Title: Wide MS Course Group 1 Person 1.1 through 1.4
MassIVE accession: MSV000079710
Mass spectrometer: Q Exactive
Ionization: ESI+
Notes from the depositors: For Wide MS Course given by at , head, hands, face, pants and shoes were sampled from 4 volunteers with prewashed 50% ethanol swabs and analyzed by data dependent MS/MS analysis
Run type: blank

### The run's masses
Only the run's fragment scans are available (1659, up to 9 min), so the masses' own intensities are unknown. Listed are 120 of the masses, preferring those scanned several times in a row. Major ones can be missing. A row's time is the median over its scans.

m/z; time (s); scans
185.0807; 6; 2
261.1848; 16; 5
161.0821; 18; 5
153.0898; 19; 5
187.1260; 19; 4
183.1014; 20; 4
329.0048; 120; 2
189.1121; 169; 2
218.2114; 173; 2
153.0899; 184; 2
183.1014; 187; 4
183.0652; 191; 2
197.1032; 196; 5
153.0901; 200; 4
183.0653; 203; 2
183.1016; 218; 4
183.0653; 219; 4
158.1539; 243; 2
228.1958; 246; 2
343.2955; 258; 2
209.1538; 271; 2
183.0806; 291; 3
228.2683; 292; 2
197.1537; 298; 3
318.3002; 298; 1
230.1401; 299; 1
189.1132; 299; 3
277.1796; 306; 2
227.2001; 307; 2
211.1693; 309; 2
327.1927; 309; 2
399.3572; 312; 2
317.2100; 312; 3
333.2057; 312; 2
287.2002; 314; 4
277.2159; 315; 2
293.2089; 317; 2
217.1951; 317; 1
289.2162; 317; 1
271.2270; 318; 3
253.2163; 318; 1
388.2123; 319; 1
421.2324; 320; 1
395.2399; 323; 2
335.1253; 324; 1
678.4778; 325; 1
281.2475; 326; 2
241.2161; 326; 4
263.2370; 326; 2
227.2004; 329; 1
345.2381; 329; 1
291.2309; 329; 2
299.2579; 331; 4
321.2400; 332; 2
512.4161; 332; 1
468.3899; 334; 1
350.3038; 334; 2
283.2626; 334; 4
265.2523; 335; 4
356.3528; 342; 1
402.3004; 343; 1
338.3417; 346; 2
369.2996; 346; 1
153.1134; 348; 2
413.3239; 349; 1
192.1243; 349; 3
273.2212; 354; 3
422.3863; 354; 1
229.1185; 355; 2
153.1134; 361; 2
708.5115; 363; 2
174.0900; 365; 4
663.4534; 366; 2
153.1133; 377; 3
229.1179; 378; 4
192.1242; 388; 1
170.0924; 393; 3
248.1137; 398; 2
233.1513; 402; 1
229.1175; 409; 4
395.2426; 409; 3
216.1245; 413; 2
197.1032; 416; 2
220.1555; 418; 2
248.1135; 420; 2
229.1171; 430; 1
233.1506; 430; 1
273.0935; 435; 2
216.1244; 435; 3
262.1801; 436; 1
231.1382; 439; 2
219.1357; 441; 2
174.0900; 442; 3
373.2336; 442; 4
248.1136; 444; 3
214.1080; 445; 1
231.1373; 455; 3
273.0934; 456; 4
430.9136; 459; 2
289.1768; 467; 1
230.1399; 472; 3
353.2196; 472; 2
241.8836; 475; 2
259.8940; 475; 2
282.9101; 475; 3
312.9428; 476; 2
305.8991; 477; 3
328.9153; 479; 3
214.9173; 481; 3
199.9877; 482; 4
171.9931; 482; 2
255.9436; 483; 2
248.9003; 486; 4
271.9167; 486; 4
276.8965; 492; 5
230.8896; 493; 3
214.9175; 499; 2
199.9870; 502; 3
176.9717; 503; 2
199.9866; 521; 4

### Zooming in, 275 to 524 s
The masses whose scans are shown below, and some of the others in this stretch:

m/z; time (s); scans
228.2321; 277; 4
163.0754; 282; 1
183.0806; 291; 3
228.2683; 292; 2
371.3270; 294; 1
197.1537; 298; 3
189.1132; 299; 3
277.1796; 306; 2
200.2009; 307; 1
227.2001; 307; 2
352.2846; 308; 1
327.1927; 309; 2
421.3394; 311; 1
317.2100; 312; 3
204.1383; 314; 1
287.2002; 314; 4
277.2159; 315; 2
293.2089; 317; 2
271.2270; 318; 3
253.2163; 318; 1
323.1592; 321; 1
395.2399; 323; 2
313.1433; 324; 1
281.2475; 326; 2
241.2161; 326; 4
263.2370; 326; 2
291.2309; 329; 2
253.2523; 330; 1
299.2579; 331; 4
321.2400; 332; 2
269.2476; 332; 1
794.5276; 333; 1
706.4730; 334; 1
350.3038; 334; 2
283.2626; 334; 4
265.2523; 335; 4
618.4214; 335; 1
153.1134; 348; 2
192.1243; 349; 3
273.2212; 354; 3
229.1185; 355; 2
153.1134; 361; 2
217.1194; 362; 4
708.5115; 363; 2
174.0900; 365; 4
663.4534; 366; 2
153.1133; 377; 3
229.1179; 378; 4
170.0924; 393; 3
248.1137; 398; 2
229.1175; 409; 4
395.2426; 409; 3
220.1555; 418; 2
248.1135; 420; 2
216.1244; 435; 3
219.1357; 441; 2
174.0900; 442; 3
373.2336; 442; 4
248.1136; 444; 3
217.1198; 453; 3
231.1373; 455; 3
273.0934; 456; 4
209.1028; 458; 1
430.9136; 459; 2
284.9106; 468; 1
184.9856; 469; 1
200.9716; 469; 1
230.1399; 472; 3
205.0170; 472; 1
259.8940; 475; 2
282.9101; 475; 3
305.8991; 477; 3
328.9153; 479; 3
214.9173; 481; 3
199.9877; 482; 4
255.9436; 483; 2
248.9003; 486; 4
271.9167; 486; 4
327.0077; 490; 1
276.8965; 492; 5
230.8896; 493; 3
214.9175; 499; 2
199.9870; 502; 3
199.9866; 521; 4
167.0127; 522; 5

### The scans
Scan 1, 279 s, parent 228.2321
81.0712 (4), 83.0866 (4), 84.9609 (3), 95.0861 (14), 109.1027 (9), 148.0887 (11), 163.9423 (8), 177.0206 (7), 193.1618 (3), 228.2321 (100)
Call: Peaks explained: 95.0861 C7H11+, 83.0866 C6H11+. Tentative composition C14H30NO+.

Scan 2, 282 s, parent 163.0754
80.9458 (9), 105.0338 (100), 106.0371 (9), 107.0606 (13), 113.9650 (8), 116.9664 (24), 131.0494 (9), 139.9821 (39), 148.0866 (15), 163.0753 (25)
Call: Peaks explained: 131.0494 C9H7O+, 105.0338 C7H5O+. Composition C10H11O2+; not identified further. (p = 0.92).
Ranked candidates for C10H10O2 [M+H]+: 0.10 Benzoylacetone, CC(=O)CC(=O)c1ccccc1 | 0.06 Allyl benzoate, C=CCOC(=O)c1ccccc1 | 0.84 not listed

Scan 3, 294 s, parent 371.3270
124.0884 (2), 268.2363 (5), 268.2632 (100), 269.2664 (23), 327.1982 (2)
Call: Tentative composition C21H43N2O3+. (p = 0.66)

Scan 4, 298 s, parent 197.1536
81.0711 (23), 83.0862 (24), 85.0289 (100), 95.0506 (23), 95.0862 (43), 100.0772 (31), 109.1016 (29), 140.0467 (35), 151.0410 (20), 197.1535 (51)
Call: Fragment formulas: 109.1016 C8H13+, 95.0862 C7H11+, 85.0289 C4H5O2+. Composition C12H21O2+; not identified further. (p = 0.99).
Ranked candidates for C12H20O2 [M+H]+: 0.19 octyl but-2-ynoate, CC#CC(=O)OCCCCCCCC | 0.81 not listed

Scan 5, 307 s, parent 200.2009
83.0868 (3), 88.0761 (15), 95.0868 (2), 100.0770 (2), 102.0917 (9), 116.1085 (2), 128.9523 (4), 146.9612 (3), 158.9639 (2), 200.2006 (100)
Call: Assigned ions: 102.0917 C5H12NO+, 88.0761 C4H10NO+. Ion C12H26NO+, likely [M+H]+ of C12H25NO; structure open. (p = 0.99)

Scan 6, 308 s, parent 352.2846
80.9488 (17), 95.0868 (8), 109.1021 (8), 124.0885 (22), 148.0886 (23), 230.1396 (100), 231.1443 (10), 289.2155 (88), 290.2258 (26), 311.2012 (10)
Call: Tentative composition C21H38NO3+. The call may need more than this one scan.

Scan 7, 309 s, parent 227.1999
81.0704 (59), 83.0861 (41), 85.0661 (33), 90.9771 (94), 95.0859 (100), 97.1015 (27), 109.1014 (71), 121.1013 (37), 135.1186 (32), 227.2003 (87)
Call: Ion C14H27O2+, likely [M+H]+ of C14H26O2; structure open. (p = 0.98)

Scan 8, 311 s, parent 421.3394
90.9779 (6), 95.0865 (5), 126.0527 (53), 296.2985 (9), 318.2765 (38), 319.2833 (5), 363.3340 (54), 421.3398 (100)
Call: Composition C23H46N2NaO3+; not identified further.

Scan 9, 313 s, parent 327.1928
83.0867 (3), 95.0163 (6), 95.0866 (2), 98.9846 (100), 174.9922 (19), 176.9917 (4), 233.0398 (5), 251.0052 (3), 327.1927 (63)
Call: Composition C19H28NaO3+; not identified further. This ion alone may not settle the call. (p = 0.98)

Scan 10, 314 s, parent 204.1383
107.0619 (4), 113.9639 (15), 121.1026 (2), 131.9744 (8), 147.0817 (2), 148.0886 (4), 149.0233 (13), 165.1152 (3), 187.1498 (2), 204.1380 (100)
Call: Unassigned.

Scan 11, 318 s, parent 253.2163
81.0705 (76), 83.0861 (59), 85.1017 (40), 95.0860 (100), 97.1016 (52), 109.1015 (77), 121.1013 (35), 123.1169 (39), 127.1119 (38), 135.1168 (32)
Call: Assigned ions: 109.1015 C8H13+, 95.0860 C7H11+, 83.0861 C6H11+, 81.0705 C6H9+. Composition C16H29O2+; not identified further. (p = 1.00) Likely class: Fatty Acyls.

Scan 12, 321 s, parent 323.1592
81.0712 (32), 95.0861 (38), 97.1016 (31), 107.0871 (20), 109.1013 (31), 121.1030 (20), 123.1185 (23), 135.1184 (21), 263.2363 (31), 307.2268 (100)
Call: Low-mass fragments fit 109.1013 C8H13+, 97.1016 C7H13+, 95.0861 C7H11+.

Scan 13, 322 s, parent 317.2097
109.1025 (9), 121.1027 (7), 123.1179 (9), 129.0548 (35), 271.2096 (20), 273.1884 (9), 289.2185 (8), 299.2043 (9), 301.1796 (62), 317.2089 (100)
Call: Tentative composition C18H30NaO3+. This ion alone may not settle the call.

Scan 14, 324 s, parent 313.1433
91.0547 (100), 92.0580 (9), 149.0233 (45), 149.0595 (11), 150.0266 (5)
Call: [M+H]+ of C19H20O4: Benzyl butyl phthalate, CCCCOC(=O)c1ccccc1C(=O)OCc1ccccc1, or an isomer much like it. (p = 0.96) Likely class: Benzene and substituted derivatives.

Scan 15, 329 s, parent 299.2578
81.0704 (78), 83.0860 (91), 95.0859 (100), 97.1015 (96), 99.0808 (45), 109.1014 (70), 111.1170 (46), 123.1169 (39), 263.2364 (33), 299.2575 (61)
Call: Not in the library, but it fragments like FA 18:2 offset by +18.0106 = +H2O. Ion formula C18H35O3+. Most simply water added: a hydrated form, or a less dehydrated ion of the same compound, position undetermined. The link is tentative.

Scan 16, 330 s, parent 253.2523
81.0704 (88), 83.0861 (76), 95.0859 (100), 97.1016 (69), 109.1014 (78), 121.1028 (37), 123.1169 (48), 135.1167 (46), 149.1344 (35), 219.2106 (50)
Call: Assigned product ions: 109.1014 C8H13+, 95.0859 C7H11+, 81.0704 C6H9+. Composition C17H33O+; not identified further. (p = 1.00).
Ranked candidates: 0.06 Methyl hexadecanoate, CCCCCCCCCCCCCCCC(=O)OC as [M+H-H2O]+ | 0.06 FA 17:0, CCCCCCCCCCCCCCCCC(=O)O as [M+H-H2O]+ | 0.05 heptadec-10-en-2-one, CCCCCCC=CCCCCCCCC(C)=O as [M+H]+ | 0.04 4-hydroxyheptadecan-6-one, CCCCCCCCCCCC(=O)CC(O)CCC as [M+H-H2O]+ | 0.79 not listed

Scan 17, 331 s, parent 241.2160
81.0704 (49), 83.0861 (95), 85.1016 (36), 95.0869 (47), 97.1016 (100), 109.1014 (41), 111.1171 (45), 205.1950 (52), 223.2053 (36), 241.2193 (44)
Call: Assigned ions: 97.1016 C7H13+, 83.0861 C6H11+. Ion C15H29O2+, likely [M+H]+ of C15H28O2; structure open. (p = 0.97)

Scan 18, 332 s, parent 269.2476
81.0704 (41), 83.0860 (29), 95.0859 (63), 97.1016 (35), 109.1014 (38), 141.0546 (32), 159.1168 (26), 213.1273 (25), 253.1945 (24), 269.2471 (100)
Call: Fragments: 109.1014 C8H13+, 97.1016 C7H13+, 95.0859 C7H11+, 81.0704 C6H9+. Composition C17H33O2+; not identified further. (p = 0.99)

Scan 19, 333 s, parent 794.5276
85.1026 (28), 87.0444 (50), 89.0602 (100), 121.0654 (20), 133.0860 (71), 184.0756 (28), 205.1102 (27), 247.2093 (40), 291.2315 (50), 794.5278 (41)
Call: Assigned ions: 184.0756 C12H10NO+, 133.0860 C6H13O3+, 121.0654 C8H9O+, 89.0602 C4H9O2+, 87.0444 C4H7O2+. Composition C40H76NO14+; not identified further. (p = 0.93)

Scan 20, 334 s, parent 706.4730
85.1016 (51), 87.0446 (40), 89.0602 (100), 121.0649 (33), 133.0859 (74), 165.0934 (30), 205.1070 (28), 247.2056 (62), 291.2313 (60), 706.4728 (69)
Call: Ion C36H68NO12+, likely [M+NH4]+ of C36H64O12; structure open. (p = 0.92).
Ranked candidates for C36H64O12 [M+NH4]+: 0.25 CCCCCCCCCc1ccc(OCCOCCOCCOCCOCCOCCOCCOCCOCCOCCC(=O)O)cc1 | 0.04 CCCCCCCCCc1ccc(OCCOCCOCCOCCOCCOCCOCCOCCOCCOCC(=O)OC)cc1 | 0.71 not listed

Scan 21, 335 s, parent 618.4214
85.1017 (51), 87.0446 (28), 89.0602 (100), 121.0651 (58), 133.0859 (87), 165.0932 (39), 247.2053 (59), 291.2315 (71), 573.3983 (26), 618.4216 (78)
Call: Ion C32H60NO10+, likely [M+NH4]+ of C32H56O10; structure open. (p = 0.98)

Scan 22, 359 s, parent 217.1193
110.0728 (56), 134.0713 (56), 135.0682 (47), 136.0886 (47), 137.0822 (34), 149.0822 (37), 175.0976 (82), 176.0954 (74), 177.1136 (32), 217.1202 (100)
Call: Tentative composition C10H13N6+. A better scan would help confirm this.

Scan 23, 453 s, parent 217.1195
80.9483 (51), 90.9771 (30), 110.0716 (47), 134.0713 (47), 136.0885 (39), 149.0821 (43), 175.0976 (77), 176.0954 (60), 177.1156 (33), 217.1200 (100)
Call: Tentative composition C10H13N6+. A better scan would help confirm this.

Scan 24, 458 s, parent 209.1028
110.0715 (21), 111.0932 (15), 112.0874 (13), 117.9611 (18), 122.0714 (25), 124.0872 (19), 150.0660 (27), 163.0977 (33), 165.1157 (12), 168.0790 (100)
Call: Tentative composition C9H13N4O2+. (p = 0.88)

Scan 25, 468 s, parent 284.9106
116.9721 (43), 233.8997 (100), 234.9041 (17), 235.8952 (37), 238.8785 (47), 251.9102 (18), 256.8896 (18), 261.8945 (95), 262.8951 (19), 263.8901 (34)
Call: Likely inorganic or metal-containing ion. (p = 0.80)

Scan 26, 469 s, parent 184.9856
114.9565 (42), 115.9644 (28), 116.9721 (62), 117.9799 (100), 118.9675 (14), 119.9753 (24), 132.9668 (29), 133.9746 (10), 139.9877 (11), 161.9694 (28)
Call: Likely inorganic or metal-containing ion. (p = 0.80)

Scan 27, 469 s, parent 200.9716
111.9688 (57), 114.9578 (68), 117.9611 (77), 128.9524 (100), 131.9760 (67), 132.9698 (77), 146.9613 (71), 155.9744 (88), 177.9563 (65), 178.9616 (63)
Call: Likely inorganic or metal-containing ion. (p = 0.80)

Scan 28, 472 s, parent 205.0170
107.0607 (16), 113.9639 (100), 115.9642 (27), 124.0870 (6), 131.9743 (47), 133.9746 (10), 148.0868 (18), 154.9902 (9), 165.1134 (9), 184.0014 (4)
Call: No confident match or formula.

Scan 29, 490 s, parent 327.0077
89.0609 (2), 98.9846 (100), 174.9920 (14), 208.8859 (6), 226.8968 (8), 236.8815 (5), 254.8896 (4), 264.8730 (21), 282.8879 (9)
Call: Tentative composition C9H19Cl3O4P+. The call may need more than this one scan.

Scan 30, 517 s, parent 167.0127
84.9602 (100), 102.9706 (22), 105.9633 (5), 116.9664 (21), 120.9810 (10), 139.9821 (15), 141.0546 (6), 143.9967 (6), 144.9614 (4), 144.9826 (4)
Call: Likely inorganic or metal-containing ion. (p = 0.80)

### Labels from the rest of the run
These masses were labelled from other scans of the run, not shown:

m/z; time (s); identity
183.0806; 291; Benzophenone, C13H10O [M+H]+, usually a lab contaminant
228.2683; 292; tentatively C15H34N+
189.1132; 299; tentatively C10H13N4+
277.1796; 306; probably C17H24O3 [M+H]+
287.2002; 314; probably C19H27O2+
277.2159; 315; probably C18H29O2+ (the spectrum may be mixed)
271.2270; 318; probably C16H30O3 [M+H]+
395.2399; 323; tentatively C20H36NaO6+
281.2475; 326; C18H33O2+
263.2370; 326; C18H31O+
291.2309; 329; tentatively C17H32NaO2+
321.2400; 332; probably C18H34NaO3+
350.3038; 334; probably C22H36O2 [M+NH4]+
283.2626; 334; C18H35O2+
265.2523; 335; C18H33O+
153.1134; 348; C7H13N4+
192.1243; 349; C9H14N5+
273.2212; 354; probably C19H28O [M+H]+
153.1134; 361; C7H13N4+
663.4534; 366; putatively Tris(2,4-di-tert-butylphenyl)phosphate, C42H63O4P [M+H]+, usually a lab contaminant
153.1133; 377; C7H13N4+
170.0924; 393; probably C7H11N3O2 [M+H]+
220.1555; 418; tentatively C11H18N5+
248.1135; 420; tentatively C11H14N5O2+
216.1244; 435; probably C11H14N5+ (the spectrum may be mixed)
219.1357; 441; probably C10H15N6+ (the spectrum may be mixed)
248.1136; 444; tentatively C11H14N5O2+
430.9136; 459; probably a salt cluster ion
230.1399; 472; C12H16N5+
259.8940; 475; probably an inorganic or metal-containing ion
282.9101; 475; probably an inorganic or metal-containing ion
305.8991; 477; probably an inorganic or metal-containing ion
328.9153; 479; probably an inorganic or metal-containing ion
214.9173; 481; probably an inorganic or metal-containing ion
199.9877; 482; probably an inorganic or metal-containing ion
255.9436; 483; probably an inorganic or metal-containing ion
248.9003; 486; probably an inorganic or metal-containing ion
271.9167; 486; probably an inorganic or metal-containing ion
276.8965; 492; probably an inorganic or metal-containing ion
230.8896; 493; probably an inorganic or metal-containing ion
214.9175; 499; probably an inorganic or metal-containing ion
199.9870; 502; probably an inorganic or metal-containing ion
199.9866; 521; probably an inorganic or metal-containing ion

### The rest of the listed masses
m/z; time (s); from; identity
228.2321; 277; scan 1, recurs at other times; tentatively C14H30NO+ (perhaps background, or a peak's tail)
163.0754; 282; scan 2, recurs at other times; C10H11O2+ (perhaps background, or a peak's tail)
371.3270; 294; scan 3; tentatively C21H43N2O3+
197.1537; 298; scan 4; C12H21O2+
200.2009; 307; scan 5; probably C12H25NO [M+H]+
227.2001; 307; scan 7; probably C14H26O2 [M+H]+
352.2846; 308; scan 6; tentatively C21H38NO3+
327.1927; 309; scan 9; probably C19H28NaO3+
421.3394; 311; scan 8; probably C23H46N2NaO3+
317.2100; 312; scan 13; tentatively C18H30NaO3+
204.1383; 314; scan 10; no label
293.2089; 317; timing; probably [M+Na]+ of the molecule that gives 271.2270 (C16H30O3)
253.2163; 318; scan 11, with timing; probably [M+H-H2O]+ of the molecule that gives 271.2270 (C16H30O3)
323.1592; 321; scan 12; no label
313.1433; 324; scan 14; Benzyl butyl phthalate or an isomer, C19H20O4 [M+H]+, usually a lab contaminant
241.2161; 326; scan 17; probably C15H28O2 [M+H]+
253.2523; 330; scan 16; C17H33O+
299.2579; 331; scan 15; C18H35O3+
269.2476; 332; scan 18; C17H33O2+
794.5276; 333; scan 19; C40H76NO14+, in a PEG-type series, so probably a contaminant
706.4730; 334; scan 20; probably C36H64O12 [M+NH4]+, in a PEG-type series, so probably a contaminant
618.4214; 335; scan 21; probably C32H56O10 [M+NH4]+, in a PEG-type series, so probably a contaminant
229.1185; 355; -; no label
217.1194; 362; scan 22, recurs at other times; tentatively C10H13N6+ (perhaps background, or a peak's tail)
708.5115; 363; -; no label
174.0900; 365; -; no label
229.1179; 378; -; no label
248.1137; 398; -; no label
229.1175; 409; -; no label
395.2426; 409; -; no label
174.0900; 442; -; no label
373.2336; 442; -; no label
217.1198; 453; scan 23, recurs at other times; tentatively C10H13N6+ (perhaps background, or a peak's tail)
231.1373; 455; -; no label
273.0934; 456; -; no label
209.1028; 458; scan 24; tentatively C9H13N4O2+
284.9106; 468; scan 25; probably an inorganic or metal-containing ion
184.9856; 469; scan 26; probably an inorganic or metal-containing ion
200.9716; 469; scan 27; probably an inorganic or metal-containing ion
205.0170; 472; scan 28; no label
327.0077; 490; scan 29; tentatively C9H19Cl3O4P+
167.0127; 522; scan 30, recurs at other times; probably an inorganic or metal-containing ion (perhaps background, or a peak's tail)

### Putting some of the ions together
- At 318 s, 3 masses probably come from one molecule, C16H30O3: 271.2270 [M+H]+, 293.2089 [M+Na]+ and 253.2163 [M+H-H2O]+.